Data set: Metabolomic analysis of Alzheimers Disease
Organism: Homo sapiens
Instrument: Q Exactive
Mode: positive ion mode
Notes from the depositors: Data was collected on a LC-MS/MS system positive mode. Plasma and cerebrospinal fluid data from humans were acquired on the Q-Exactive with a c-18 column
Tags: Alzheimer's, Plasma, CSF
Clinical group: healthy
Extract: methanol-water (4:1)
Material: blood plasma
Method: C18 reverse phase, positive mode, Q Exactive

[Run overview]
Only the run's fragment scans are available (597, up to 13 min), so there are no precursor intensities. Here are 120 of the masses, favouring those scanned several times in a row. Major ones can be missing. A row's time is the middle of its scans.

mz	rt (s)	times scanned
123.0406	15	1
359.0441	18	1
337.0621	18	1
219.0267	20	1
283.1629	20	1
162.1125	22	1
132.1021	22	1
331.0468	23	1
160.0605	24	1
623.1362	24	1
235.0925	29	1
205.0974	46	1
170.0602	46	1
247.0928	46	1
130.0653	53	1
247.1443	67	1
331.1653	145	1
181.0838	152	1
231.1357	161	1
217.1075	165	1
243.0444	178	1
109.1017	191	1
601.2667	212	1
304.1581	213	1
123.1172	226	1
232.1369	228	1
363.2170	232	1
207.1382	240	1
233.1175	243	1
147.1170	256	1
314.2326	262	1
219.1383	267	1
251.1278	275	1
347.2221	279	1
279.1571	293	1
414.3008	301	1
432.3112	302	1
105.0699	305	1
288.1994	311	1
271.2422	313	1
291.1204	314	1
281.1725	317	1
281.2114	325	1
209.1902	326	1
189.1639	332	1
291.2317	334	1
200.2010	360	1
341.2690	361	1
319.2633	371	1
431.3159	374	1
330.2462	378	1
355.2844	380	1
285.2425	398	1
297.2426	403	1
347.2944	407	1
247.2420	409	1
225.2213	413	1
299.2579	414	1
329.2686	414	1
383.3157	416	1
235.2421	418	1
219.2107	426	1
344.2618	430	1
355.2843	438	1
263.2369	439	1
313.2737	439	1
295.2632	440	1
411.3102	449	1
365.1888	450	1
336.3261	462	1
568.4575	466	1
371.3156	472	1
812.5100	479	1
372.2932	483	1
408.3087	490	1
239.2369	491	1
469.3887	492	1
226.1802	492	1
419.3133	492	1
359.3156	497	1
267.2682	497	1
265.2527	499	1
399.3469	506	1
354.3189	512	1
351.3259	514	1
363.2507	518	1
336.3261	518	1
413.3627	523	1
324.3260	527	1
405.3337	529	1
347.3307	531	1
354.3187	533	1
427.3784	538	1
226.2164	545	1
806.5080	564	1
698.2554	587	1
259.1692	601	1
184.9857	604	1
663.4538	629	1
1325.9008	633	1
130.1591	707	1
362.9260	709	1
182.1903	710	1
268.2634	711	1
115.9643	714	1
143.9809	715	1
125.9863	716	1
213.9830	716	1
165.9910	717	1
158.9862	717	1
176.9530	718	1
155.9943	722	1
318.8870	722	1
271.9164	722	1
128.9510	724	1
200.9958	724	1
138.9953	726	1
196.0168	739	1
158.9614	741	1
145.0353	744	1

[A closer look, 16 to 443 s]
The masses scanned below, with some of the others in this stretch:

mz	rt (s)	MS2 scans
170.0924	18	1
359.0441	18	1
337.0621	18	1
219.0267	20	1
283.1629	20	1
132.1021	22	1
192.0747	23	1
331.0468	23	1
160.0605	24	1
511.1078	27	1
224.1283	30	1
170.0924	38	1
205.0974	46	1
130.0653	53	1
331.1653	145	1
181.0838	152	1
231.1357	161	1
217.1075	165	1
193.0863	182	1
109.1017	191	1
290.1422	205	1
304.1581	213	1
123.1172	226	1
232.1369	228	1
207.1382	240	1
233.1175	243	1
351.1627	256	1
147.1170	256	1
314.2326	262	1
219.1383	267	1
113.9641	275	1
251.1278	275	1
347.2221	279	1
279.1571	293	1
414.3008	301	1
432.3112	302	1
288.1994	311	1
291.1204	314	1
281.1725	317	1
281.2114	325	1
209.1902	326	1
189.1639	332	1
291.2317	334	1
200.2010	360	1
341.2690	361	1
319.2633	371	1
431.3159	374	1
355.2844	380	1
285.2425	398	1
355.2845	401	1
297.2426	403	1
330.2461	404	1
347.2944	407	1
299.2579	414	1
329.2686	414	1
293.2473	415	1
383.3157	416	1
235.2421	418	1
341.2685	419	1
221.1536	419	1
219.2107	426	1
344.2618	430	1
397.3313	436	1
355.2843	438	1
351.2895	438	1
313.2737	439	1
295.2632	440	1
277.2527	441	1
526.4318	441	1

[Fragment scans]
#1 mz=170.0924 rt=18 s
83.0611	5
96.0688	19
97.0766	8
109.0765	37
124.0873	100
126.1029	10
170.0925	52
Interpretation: Neutral formula C7H11N3O2 ([M+H]+); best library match 3-methylhistidine, SMILES Cn1cncc1CC(N)C(=O)O. Could also be 1-Methyl-L-histidine (Cn1cnc(CC(N)C(=O)O)c1).
Fragment ions: m/z 170.0925 C7H12N3O2+ (precursor) | m/z 126.1029 C6H12N3+ (CO2 lost) | m/z 124.0873 C6H10N3+ (CH2O2 lost) | m/z 109.0765 C6H9N2+ (CH3NO2 lost) | m/z 97.0766 C5H9N2+ (C2H3NO2 lost) | m/z 83.0611 C4H7N2+ (C3H5NO2 lost)

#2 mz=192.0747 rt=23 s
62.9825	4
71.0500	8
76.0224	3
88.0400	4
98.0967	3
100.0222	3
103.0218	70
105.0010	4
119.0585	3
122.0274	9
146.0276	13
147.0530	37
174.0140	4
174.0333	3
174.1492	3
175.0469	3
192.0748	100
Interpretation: Appears at about the same time as scan 1, and together they fit one molecule, C7H11N3O2, as [M+H]+ there and [M+Na]+ here. That would make the ion C7H11N3NaO2+.

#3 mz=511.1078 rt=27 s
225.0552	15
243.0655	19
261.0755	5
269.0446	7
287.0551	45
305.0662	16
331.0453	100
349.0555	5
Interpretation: Losses from the precursor: C6H12O6 to 331.0453. Formula candidates: C16H24N4O13P+, score 0.15.

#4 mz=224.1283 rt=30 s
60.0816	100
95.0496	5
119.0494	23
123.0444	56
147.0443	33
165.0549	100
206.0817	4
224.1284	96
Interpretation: [M]+ of C12H18NO3, probably tyrosine betaine, C[N+](C)(C)C(Cc1ccc(O)cc1)C(=O)O. (p = 0.75). Likely class: Carboxylic acids and derivatives.
Fragment ions: m/z 224.1284 C12H18NO3+ (precursor) | m/z 165.0549 C9H9O3+ (*C(Cc1ccc(O)cc1)C(=O)O) | m/z 147.0443 C9H7O2+ | m/z 123.0444 C7H7O2+ | m/z 119.0494 C8H7O+ | m/z 95.0496 C6H7O+ (*c1ccc(O)cc1) | m/z 60.0816 C3H10N+ protonated trimethylamine
Candidates for C12H18NO3 [M]+, with the chance of each: 0.75 tyrosine betaine, C[N+](C)(C)C(Cc1ccc(O)cc1)C(=O)O | 0.25 none of these

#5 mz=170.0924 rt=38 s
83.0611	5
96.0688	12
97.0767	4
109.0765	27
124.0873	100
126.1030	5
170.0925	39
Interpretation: [M+H]+ of C7H11N3O2, probably 1-Methyl-L-histidine, Cn1cnc(CC(N)C(=O)O)c1. (p = 0.79). Likely class: Carboxylic acids and derivatives.
Fragment ions: m/z 170.0925 C7H12N3O2+ (precursor) | m/z 126.1030 C6H12N3+ (CO2 lost) | m/z 124.0873 C6H10N3+ (CH2O2 lost) | m/z 109.0765 C6H9N2+ (CH3NO2 lost) | m/z 97.0767 C5H9N2+ (*Cc1cn(C)cn1) | m/z 83.0611 C4H7N2+ (*c1cn(C)cn1)
Candidates for C7H11N3O2 [M+H]+, with the chance of each: 0.79 1-Methyl-L-histidine, Cn1cnc(CC(N)C(=O)O)c1 | 0.04 3-methylhistidine, Cn1cncc1CC(N)C(=O)O | 0.17 none of these

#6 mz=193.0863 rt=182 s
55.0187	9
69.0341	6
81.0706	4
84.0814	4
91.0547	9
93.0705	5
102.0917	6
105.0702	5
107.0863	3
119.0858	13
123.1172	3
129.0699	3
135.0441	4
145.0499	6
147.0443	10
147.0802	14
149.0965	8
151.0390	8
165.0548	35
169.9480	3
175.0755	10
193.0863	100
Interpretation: Losses from the precursor: H2O to 175.0755, C2H4 to 165.0548, CH2O2 to 147.0802, C2H2O3 to 119.0858. Fragments with one fitting formula: 149.0965 C10H13O+, 129.0699 C10H9+, 119.0858 C9H11+, 107.0863 C8H11+, 105.0702 C8H9+, 102.0917 C5H12NO+, 93.0705 C7H9+, 91.0547 C7H7+, 84.0814 C5H10N+, 81.0706 C6H9+, 69.0341 C4H5O+. Commonly read as 91.0547 (benzyl or tropylium), though other structures fit.

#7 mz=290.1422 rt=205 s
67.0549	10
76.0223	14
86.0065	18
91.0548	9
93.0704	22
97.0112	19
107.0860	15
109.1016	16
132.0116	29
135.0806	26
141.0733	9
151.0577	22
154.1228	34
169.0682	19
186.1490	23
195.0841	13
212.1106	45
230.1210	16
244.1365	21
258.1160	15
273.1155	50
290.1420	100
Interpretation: Likely formula C13H23NO4S ([M+H]+, ion C13H24NO4S+). (p = 0.99).
Fragment ions: m/z 290.1420 C13H24NO4S+ (precursor) | m/z 258.1160 C12H20NO3S+ (CH4O lost) | m/z 230.1210 C11H20NO2S+ (C2H4O2 lost) | m/z 212.1106 C11H18NOS+ (C2H6O3 lost) | m/z 195.0841 C11H15OS+ | m/z 186.1490 C10H20NO2+ | m/z 169.0682 C9H13OS+ | m/z 154.1228 C9H16NO+ | m/z 151.0577 C9H11S+ | m/z 141.0733 C8H13S+ | m/z 135.0806 C9H11O+ | m/z 132.0116 C4H6NO2S+ | m/z 109.1016 C8H13+ | m/z 107.0860 C8H11+ | m/z 97.0112 C5H5S+ | m/z 93.0704 C7H9+ | m/z 91.0548 C7H7+ | m/z 86.0065 C3H4NS+ | m/z 76.0223 C2H6NS+ | m/z 67.0549 C5H7+
Candidates for C13H23NO4S [M+H]+, with the chance of each: 0.19 COC(=O)CCCCCCCC1NC(C(=O)O)CS1 (in silico) | 0.81 none of these

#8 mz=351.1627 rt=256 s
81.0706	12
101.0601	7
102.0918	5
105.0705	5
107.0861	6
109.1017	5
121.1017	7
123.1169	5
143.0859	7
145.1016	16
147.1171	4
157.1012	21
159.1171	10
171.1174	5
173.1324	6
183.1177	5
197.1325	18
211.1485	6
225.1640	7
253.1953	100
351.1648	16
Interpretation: Best ion formula, uncertain: C19H27O4S+. (p = 0.54).
Fragment ions: m/z 351.1648 C19H27O4S+ (precursor) | m/z 253.1953 C19H25+ (H2O4S lost) | m/z 225.1640 C17H21+ | m/z 211.1485 C16H19+ | m/z 197.1325 C15H17+ | m/z 183.1177 C14H15+ | m/z 173.1324 C13H17+ | m/z 171.1174 C13H15+ | m/z 159.1171 C12H15+ | m/z 157.1012 C12H13+ | m/z 147.1171 C11H15+ | m/z 145.1016 C11H13+ | m/z 143.0859 C11H11+ | m/z 123.1169 C9H15+ | m/z 121.1017 C9H13+ | m/z 109.1017 C8H13+ | m/z 107.0861 C8H11+ | m/z 105.0705 C8H9+ | m/z 101.0601 C5H9O2+ | m/z 81.0706 C6H9+

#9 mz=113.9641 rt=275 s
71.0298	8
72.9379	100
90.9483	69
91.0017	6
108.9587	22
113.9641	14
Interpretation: Probably not a sample metabolite as such: iron adduct ion, FeC2H4NO+. (p = 0.97)

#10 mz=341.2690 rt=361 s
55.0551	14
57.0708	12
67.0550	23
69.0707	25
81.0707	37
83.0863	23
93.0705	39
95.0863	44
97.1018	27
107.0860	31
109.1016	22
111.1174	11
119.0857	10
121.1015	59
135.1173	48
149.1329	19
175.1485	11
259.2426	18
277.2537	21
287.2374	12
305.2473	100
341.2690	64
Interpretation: Ion formula C20H37O4+; adduct and structure open. (p = 1.00).
Fragment ions: m/z 341.2690 C20H37O4+ (precursor) | m/z 287.2374 C20H31O+ (3 H2O lost) | m/z 277.2537 C19H33O+ (CH2O2 + H2O lost) | m/z 259.2426 C19H31+ | m/z 175.1485 C13H19+ | m/z 149.1329 C11H17+ | m/z 135.1173 C10H15+ | m/z 121.1015 C9H13+ | m/z 119.0857 C9H11+ | m/z 111.1174 C8H15+ | m/z 109.1016 C8H13+ | m/z 107.0860 C8H11+ | m/z 97.1018 C7H13+ | m/z 95.0863 C7H11+ | m/z 93.0705 C7H9+ | m/z 83.0863 C6H11+ | m/z 81.0707 C6H9+ | m/z 69.0707 C5H9+ | m/z 67.0550 C5H7+ | m/z 57.0708 C4H9+ | m/z 55.0551 C4H7+

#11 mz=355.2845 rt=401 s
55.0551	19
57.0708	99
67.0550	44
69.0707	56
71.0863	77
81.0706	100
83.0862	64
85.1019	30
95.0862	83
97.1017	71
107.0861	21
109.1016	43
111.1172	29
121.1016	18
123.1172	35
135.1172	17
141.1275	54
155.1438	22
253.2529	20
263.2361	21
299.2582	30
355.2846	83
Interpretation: Ion formula C21H39O4+; adduct and structure open. (p = 1.00).
Fragment ions: m/z 355.2846 C21H39O4+ (precursor) | m/z 299.2582 C18H35O3+ (C3H4O lost) | m/z 253.2529 C17H33O+ | m/z 155.1438 C10H19O+ | m/z 141.1275 C9H17O+ | m/z 135.1172 C10H15+ | m/z 123.1172 C9H15+ | m/z 121.1016 C9H13+ | m/z 111.1172 C8H15+ | m/z 109.1016 C8H13+ | m/z 107.0861 C8H11+ | m/z 97.1017 C7H13+ | m/z 95.0862 C7H11+ | m/z 85.1019 C6H13+ | m/z 83.0862 C6H11+ | m/z 81.0706 C6H9+ | m/z 71.0863 C5H11+ | m/z 69.0707 C5H9+ | m/z 67.0550 C5H7+ | m/z 57.0708 C4H9+ | m/z 55.0551 C4H7+

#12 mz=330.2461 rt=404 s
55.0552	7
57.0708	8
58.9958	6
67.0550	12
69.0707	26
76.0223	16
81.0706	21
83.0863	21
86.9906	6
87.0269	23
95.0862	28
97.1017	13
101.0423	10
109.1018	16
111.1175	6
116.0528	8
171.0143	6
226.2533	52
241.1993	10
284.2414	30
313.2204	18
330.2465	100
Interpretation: Likely formula C18H35NO2S ([M+H]+, ion C18H36NO2S+). (p = 0.97).
Fragment ions: m/z 330.2465 C18H36NO2S+ (precursor) | m/z 313.2204 C18H33O2S+ (NH3 lost) | m/z 284.2414 C17H34NS+ (CH2O2 lost) | m/z 241.1993 C15H29S+ (C3H7NO2 lost) | m/z 226.2533 C15H32N+ | m/z 116.0528 C5H10NS+ | m/z 111.1175 C8H15+ | m/z 109.1018 C8H13+ | m/z 101.0423 C5H9S+ | m/z 97.1017 C7H13+ | m/z 95.0862 C7H11+ | m/z 87.0269 C4H7S+ | m/z 86.9906 C3H3OS+ | m/z 83.0863 C6H11+ | m/z 81.0706 C6H9+ | m/z 76.0223 C2H6NS+ | m/z 69.0707 C5H9+ | m/z 67.0550 C5H7+ | m/z 58.9958 C2H3S+ | m/z 57.0708 C4H9+ | m/z 55.0552 C4H7+
Candidates for C18H35NO2S [M+H]+, with the chance of each: 0.21 CCCCCCCCCCCCCCC1NC(C(=O)O)CS1 (in silico) | 0.79 none of these

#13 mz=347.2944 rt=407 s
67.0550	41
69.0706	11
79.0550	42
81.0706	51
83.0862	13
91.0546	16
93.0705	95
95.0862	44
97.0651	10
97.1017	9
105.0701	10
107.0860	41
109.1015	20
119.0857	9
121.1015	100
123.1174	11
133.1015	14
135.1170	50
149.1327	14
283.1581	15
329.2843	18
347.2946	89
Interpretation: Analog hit: FA 18:4 ethyl ester | [M+H]+ | delta +42.0470 | +C3H6. Likely C23H38O2, observed as [M+H]+. Suggests C3H6 more (longer chain). The scaffold is a hypothesis.
Fragment ions: m/z 347.2946 C23H39O2+ (precursor) | m/z 149.1327 C11H17+ | m/z 135.1170 C10H15+ | m/z 133.1015 C10H13+ | m/z 123.1174 C9H15+ | m/z 121.1015 C9H13+ | m/z 119.0857 C9H11+ | m/z 109.1015 C8H13+ | m/z 107.0860 C8H11+ | m/z 105.0701 C8H9+ | m/z 97.1017 C7H13+ | m/z 97.0651 C6H9O+ | m/z 95.0862 C7H11+ | m/z 93.0705 C7H9+ | m/z 91.0546 C7H7+ | m/z 83.0862 C6H11+ | m/z 81.0706 C6H9+ | m/z 79.0550 C6H7+ | m/z 69.0706 C5H9+ | m/z 67.0550 C5H7+

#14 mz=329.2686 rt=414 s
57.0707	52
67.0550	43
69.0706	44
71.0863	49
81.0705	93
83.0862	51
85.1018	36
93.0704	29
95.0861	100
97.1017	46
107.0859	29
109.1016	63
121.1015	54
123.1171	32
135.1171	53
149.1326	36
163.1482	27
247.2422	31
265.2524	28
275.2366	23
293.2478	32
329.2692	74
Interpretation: Likely formula C19H36O4 ([M+H]+, ion C19H37O4+). (p = 0.94).
Fragment ions: m/z 329.2692 C19H37O4+ (precursor) | m/z 293.2478 C19H33O2+ (2 H2O lost) | m/z 247.2422 C18H31+ | m/z 163.1482 C12H19+ | m/z 149.1326 C11H17+ | m/z 135.1171 C10H15+ | m/z 123.1171 C9H15+ | m/z 121.1015 C9H13+ | m/z 109.1016 C8H13+ | m/z 107.0859 C8H11+ | m/z 97.1017 C7H13+ | m/z 95.0861 C7H11+ | m/z 93.0704 C7H9+ | m/z 85.1018 C6H13+ | m/z 83.0862 C6H11+ | m/z 81.0705 C6H9+ | m/z 71.0863 C5H11+ | m/z 69.0706 C5H9+ | m/z 67.0550 C5H7+ | m/z 57.0707 C4H9+
Candidates for C19H36O4 [M+H]+, with the chance of each: 0.24 Nonadecandioic acid, O=C(O)CCCCCCCCCCCCCCCCCC(=O)O | 0.07 18-methoxy-18-oxooctadecanoic acid, COC(=O)CCCCCCCCCCCCCCCCC(=O)O | 0.69 none of these

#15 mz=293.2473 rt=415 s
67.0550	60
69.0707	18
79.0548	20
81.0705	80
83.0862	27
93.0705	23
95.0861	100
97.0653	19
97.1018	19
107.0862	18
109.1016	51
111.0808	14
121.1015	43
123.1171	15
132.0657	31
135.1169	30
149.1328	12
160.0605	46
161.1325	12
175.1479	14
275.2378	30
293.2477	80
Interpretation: Appears at about the same time as scan 14, and the two masses fit one molecule, C19H36O4, as [M+H]+ there and [M+H-2H2O]+ here. The ion is then C19H33O2+.
Fragment ions: m/z 293.2477 C19H33O2+ (precursor) | m/z 275.2378 C19H31O+ (H2O lost) | m/z 175.1479 C13H19+ | m/z 161.1325 C12H17+ | m/z 149.1328 C11H17+ | m/z 135.1169 C10H15+ | m/z 123.1171 C9H15+ | m/z 121.1015 C9H13+ | m/z 111.0808 C7H11O+ | m/z 109.1016 C8H13+ | m/z 107.0862 C8H11+ | m/z 97.1018 C7H13+ | m/z 97.0653 C6H9O+ | m/z 95.0861 C7H11+ | m/z 93.0705 C7H9+ | m/z 83.0862 C6H11+ | m/z 81.0705 C6H9+ | m/z 79.0548 C6H7+ | m/z 69.0707 C5H9+ | m/z 67.0550 C5H7+

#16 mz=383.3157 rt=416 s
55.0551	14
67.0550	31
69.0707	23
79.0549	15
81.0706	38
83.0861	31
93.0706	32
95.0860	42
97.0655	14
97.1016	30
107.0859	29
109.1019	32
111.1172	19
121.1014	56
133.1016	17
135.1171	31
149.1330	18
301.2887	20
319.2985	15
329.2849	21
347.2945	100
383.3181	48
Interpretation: Ion formula C23H43O4+; adduct and structure open. (p = 0.99).
Fragment ions: m/z 383.3181 C23H43O4+ (precursor) | m/z 329.2849 C23H37O+ (3 H2O lost) | m/z 149.1330 C11H17+ | m/z 135.1171 C10H15+ | m/z 133.1016 C10H13+ | m/z 121.1014 C9H13+ | m/z 111.1172 C8H15+ | m/z 109.1019 C8H13+ | m/z 107.0859 C8H11+ | m/z 97.1016 C7H13+ | m/z 97.0655 C6H9O+ | m/z 95.0860 C7H11+ | m/z 93.0706 C7H9+ | m/z 83.0861 C6H11+ | m/z 81.0706 C6H9+ | m/z 79.0549 C6H7+ | m/z 69.0707 C5H9+ | m/z 67.0550 C5H7+ | m/z 55.0551 C4H7+
Candidates for C23H44O5 [M+H-H2O]+, with the chance of each: 0.04 12-hydroxytricosanedioic acid, O=C(O)CCCCCCCCCCC(O)CCCCCCCCCCC(=O)O | 0.96 none of these

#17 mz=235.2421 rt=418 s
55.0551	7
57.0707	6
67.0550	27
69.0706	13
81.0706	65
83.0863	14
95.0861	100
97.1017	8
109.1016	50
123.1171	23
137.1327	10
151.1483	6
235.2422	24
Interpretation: Ion formula C17H31+; adduct and structure open. (p = 1.00).
Fragment ions: m/z 235.2422 C17H31+ (precursor) | m/z 151.1483 C11H19+ (C6H12 lost) | m/z 137.1327 C10H17+ (C7H14 lost) | m/z 123.1171 C9H15+ | m/z 109.1016 C8H13+ | m/z 97.1017 C7H13+ | m/z 95.0861 C7H11+ | m/z 83.0863 C6H11+ | m/z 81.0706 C6H9+ | m/z 69.0706 C5H9+ | m/z 67.0550 C5H7+ | m/z 57.0707 C4H9+ | m/z 55.0551 C4H7+
Candidates, with the chance of each: 0.14 heptadeca-8,10-dien-7-ol, CCCCCCC=CC=CC(O)CCCCCC as [M+H-H2O]+ | 0.14 heptadeca-9,11-dien-8-ol, CCCCCC=CC=CC(O)CCCCCCC as [M+H-H2O]+ | 0.13 heptadeca-7,9-dien-6-ol, CCCCCCCC=CC=CC(O)CCCCC as [M+H-H2O]+ | 0.08 3Z,6Z,9Z-Heptadecatriene, CCC=CCC=CCC=CCCCCCCC as [M+H]+ | 0.51 none of these

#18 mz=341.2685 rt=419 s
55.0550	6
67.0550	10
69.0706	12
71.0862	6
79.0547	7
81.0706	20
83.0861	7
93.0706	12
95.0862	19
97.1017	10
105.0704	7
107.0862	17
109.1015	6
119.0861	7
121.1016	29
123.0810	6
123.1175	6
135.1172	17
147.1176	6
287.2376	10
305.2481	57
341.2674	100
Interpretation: Formula C20H36O4, ion [M+H]+. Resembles 11-deoxy Prostaglandin F1-beta (CCCCCC(O)C=CC1CCC(O)C1CCCCCCC(=O)O) but not peak for peak; possibly an isomer.
Fragment ions: m/z 341.2674 C20H37O4+ (precursor) | m/z 305.2481 C20H33O2+ (2 H2O lost) | m/z 287.2376 C20H31O+ (3 H2O lost) | m/z 147.1176 C11H15+ | m/z 135.1172 C10H15+ | m/z 123.1175 C9H15+ | m/z 121.1016 C9H13+ | m/z 119.0861 C9H11+ | m/z 109.1015 C8H13+ | m/z 107.0862 C8H11+ | m/z 105.0704 C8H9+ | m/z 97.1017 C7H13+ | m/z 95.0862 C7H11+ | m/z 93.0706 C7H9+ | m/z 83.0861 C6H11+ | m/z 81.0706 C6H9+ | m/z 79.0547 C6H7+ | m/z 69.0706 C5H9+ | m/z 67.0550 C5H7+

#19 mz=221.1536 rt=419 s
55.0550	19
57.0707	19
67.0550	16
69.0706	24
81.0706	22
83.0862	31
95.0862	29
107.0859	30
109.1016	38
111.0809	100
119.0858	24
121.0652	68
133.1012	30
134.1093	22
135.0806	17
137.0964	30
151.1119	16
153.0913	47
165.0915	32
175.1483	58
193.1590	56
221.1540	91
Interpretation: Ion formula C14H21O2+; adduct and structure open. (p = 1.00).
Fragment ions: m/z 221.1540 C14H21O2+ (precursor) | m/z 193.1590 C13H21O+ (CO lost) | m/z 175.1483 C13H19+ (CH2O2 lost) | m/z 165.0915 C10H13O2+ (C4H8 lost) | m/z 153.0913 C9H13O2+ (C5H8 lost) | m/z 151.1119 C10H15O+ (C4H6O lost) | m/z 137.0964 C9H13O+ (C5H8O lost) | m/z 135.0806 C9H11O+ (C5H10O lost) | m/z 134.1093 C10H14+• | m/z 133.1012 C10H13+ (C4H8O2 lost) | m/z 121.0652 C8H9O+ | m/z 119.0858 C9H11+ | m/z 111.0809 C7H11O+ | m/z 109.1016 C8H13+ | m/z 107.0859 C8H11+ | m/z 95.0862 C7H11+ | m/z 83.0862 C6H11+ | m/z 81.0706 C6H9+ | m/z 69.0706 C5H9+ | m/z 67.0550 C5H7+ | m/z 57.0707 C4H9+ | m/z 55.0550 C4H7+

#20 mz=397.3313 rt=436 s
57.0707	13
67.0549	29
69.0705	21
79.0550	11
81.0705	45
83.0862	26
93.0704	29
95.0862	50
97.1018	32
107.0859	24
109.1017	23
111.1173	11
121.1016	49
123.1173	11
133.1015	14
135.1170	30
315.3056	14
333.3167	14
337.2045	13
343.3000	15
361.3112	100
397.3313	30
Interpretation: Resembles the [M+H]+ spectrum of FA 22:1 (m/z 339.3258); the precursor differs by +C2H2O2. So [M+H]+ of C24H44O4. The link is tentative.
Fragment ions: m/z 397.3313 C24H45O4+ (precursor) | m/z 361.3112 C24H41O2+ (2 H2O lost) | m/z 135.1170 C10H15+ | m/z 123.1173 C9H15+ | m/z 121.1016 C9H13+ | m/z 111.1173 C8H15+ | m/z 109.1017 C8H13+ | m/z 107.0859 C8H11+ | m/z 97.1018 C7H13+ | m/z 95.0862 C7H11+ | m/z 93.0704 C7H9+ | m/z 83.0862 C6H11+ | m/z 81.0705 C6H9+ | m/z 79.0550 C6H7+ | m/z 69.0705 C5H9+ | m/z 67.0549 C5H7+ | m/z 57.0707 C4H9+

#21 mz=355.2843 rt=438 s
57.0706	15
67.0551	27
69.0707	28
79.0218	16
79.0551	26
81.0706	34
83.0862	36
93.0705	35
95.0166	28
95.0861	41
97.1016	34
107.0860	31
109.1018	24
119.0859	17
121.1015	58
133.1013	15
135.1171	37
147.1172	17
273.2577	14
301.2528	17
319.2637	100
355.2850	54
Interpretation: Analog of FA 18:2;O; mass difference +58.0419, +C3H6O. That gives C21H38O4 ([M+H]+). The scaffold is a hypothesis.
Fragment ions: m/z 355.2850 C21H39O4+ (precursor) | m/z 319.2637 C21H35O2+ (2 H2O lost) | m/z 301.2528 C21H33O+ (3 H2O lost) | m/z 147.1172 C11H15+ | m/z 135.1171 C10H15+ | m/z 133.1013 C10H13+ | m/z 121.1015 C9H13+ | m/z 119.0859 C9H11+ | m/z 109.1018 C8H13+ | m/z 107.0860 C8H11+ | m/z 97.1016 C7H13+ | m/z 95.0861 C7H11+ | m/z 93.0705 C7H9+ | m/z 83.0862 C6H11+ | m/z 81.0706 C6H9+ | m/z 79.0551 C6H7+ | m/z 69.0707 C5H9+ | m/z 67.0551 C5H7+ | m/z 57.0706 C4H9+

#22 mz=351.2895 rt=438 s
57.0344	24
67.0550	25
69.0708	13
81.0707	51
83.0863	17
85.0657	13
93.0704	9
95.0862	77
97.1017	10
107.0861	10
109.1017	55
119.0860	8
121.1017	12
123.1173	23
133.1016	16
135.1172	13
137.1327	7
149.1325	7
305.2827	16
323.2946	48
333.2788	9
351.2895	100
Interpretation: Ion formula C22H39O3+; adduct and structure open. (p = 0.99).
Fragment ions: m/z 351.2895 C22H39O3+ (precursor) | m/z 323.2946 C21H39O2+ (CO lost) | m/z 149.1325 C11H17+ | m/z 137.1327 C10H17+ | m/z 135.1172 C10H15+ | m/z 133.1016 C10H13+ | m/z 123.1173 C9H15+ | m/z 121.1017 C9H13+ | m/z 119.0860 C9H11+ | m/z 109.1017 C8H13+ | m/z 107.0861 C8H11+ | m/z 97.1017 C7H13+ | m/z 95.0862 C7H11+ | m/z 93.0704 C7H9+ | m/z 85.0657 C5H9O+ | m/z 83.0863 C6H11+ | m/z 81.0707 C6H9+ | m/z 69.0708 C5H9+ | m/z 67.0550 C5H7+ | m/z 57.0344 C3H5O+

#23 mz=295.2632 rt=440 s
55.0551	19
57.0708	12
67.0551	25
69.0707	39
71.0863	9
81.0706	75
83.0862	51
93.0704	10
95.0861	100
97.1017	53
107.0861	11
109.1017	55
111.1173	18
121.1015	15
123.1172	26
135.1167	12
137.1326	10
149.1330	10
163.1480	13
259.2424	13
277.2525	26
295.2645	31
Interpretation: Ion formula C19H35O2+; adduct and structure open. (p = 1.00).
Fragment ions: m/z 295.2645 C19H35O2+ (precursor) | m/z 259.2424 C19H31+ (2 H2O lost) | m/z 163.1480 C12H19+ | m/z 149.1330 C11H17+ | m/z 137.1326 C10H17+ | m/z 135.1167 C10H15+ | m/z 123.1172 C9H15+ | m/z 121.1015 C9H13+ | m/z 111.1173 C8H15+ | m/z 109.1017 C8H13+ | m/z 107.0861 C8H11+ | m/z 97.1017 C7H13+ | m/z 95.0861 C7H11+ | m/z 93.0704 C7H9+ | m/z 83.0862 C6H11+ | m/z 81.0706 C6H9+ | m/z 71.0863 C5H11+ | m/z 69.0707 C5H9+ | m/z 67.0551 C5H7+ | m/z 57.0708 C4H9+ | m/z 55.0551 C4H7+

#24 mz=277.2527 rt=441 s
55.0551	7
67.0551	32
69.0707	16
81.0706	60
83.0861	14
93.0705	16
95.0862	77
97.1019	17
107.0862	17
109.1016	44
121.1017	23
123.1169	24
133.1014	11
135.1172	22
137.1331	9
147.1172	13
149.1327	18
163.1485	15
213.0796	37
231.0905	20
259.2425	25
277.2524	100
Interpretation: Ion formula C19H33O+; adduct and structure open. (p = 1.00).
Fragment ions: m/z 277.2524 C19H33O+ (precursor) | m/z 259.2425 C19H31+ (H2O lost) | m/z 163.1485 C12H19+ | m/z 149.1327 C11H17+ | m/z 147.1172 C11H15+ | m/z 137.1331 C10H17+ | m/z 135.1172 C10H15+ | m/z 133.1014 C10H13+ | m/z 123.1169 C9H15+ | m/z 121.1017 C9H13+ | m/z 109.1016 C8H13+ | m/z 107.0862 C8H11+ | m/z 97.1019 C7H13+ | m/z 95.0862 C7H11+ | m/z 93.0705 C7H9+ | m/z 83.0861 C6H11+ | m/z 81.0706 C6H9+ | m/z 69.0707 C5H9+ | m/z 67.0551 C5H7+ | m/z 55.0551 C4H7+

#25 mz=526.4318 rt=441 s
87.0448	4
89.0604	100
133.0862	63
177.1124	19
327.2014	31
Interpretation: Likely formula C27H56O8 ([M+NH4]+, ion C27H60NO8+). (p = 0.99). Likely class: Organooxygen compounds.
Fragment ions: m/z 87.0448 C4H7O2+
Candidates for C27H56O8 [M+NH4]+, with the chance of each: 0.19 CCCCCCCCCCCCCOCCOCCOCCOCCOCCOCCOCCO | 0.10 CCCCCCCCCCCC(C)OCCOCCOCCOCCOCCOCCOCCO (in silico) | 0.71 none of these

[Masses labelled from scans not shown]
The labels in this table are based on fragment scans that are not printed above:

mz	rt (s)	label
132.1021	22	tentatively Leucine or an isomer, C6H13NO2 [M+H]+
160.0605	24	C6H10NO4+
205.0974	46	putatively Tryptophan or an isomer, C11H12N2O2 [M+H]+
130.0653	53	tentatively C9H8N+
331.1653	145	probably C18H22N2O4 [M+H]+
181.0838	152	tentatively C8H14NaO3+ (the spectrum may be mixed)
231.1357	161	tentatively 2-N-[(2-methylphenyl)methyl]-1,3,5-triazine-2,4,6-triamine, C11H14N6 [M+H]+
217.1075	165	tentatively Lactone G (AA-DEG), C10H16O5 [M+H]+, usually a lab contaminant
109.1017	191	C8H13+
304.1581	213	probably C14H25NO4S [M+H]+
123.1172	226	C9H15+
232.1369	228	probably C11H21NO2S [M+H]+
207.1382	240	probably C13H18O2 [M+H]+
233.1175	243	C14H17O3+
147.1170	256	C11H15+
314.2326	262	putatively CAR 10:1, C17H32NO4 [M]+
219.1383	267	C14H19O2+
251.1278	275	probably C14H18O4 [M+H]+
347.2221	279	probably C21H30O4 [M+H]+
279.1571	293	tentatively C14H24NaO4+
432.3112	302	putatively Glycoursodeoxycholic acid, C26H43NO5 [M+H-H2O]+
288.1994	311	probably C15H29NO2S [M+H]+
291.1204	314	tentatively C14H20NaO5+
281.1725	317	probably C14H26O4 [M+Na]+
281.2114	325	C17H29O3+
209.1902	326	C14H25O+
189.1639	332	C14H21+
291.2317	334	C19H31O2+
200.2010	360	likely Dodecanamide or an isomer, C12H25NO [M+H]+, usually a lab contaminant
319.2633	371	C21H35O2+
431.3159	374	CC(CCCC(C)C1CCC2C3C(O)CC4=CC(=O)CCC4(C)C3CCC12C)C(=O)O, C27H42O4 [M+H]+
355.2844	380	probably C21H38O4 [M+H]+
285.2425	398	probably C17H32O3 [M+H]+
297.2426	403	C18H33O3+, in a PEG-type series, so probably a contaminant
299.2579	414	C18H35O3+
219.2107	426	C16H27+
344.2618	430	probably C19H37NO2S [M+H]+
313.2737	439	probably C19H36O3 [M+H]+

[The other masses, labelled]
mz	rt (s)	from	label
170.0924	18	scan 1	putatively 3-methylhistidine or an isomer, C7H11N3O2 [M+H]+
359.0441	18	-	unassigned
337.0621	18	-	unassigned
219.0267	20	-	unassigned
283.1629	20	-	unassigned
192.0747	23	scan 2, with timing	probably [M+Na]+ of the molecule that gives 170.0924 (putatively 3-methylhistidine or an isomer)
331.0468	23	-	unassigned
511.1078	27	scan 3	unassigned
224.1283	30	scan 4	likely tyrosine betaine, C12H18NO3 [M]+
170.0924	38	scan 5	likely 1-Methyl-L-histidine, C7H11N3O2 [M+H]+
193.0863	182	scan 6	unassigned
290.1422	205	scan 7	probably C13H23NO4S [M+H]+
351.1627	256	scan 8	tentatively C19H27O4S+
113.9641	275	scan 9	probably an iron adduct ion
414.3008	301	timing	probably [M+H-2H2O]+ of the molecule that gives 432.3112 (putatively Glycoursodeoxycholic acid)
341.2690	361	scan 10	C20H37O4+
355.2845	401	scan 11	C21H39O4+
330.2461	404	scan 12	probably C18H35NO2S [M+H]+
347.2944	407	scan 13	probably C23H38O2 [M+H]+
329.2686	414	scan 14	probably C19H36O4 [M+H]+
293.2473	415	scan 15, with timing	probably [M+H-2H2O]+ of the molecule that gives 329.2686 (C19H36O4)
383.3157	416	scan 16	C23H43O4+
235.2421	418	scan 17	C17H31+
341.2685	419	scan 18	tentatively 11-deoxy Prostaglandin F1-beta or an isomer, C20H36O4 [M+H]+, though it lies in a PEG-type series
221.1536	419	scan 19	C14H21O2+
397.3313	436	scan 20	probably C24H44O4 [M+H]+
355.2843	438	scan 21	probably C21H38O4 [M+H]+
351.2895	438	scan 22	C22H39O3+
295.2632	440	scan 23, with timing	probably [M+H-H2O]+ of the molecule that gives 313.2737 (C19H36O3)
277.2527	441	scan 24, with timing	probably [M+H-2H2O]+ of the molecule that gives 313.2737 (C19H36O3)
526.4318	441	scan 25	probably C27H56O8 [M+NH4]+

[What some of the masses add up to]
- At 18 s, 2 masses probably come from one molecule, putatively 3-methylhistidine or an isomer (C7H11N3O2): 170.0924 [M+H]+ and 192.0747 [M+Na]+.
- At 302 s, 2 masses probably come from one molecule, putatively Glycoursodeoxycholic acid (C26H43NO5): 432.3112 [M+H-H2O]+ and 414.3008 [M+H-2H2O]+.
- At 414 s, 2 masses probably come from one molecule, C19H36O4: 329.2686 [M+H]+ and 293.2473 [M+H-2H2O]+.
- At 439 s, 3 masses probably come from one molecule, C19H36O3: 313.2737 [M+H]+, 295.2632 [M+H-H2O]+ and 277.2527 [M+H-2H2O]+.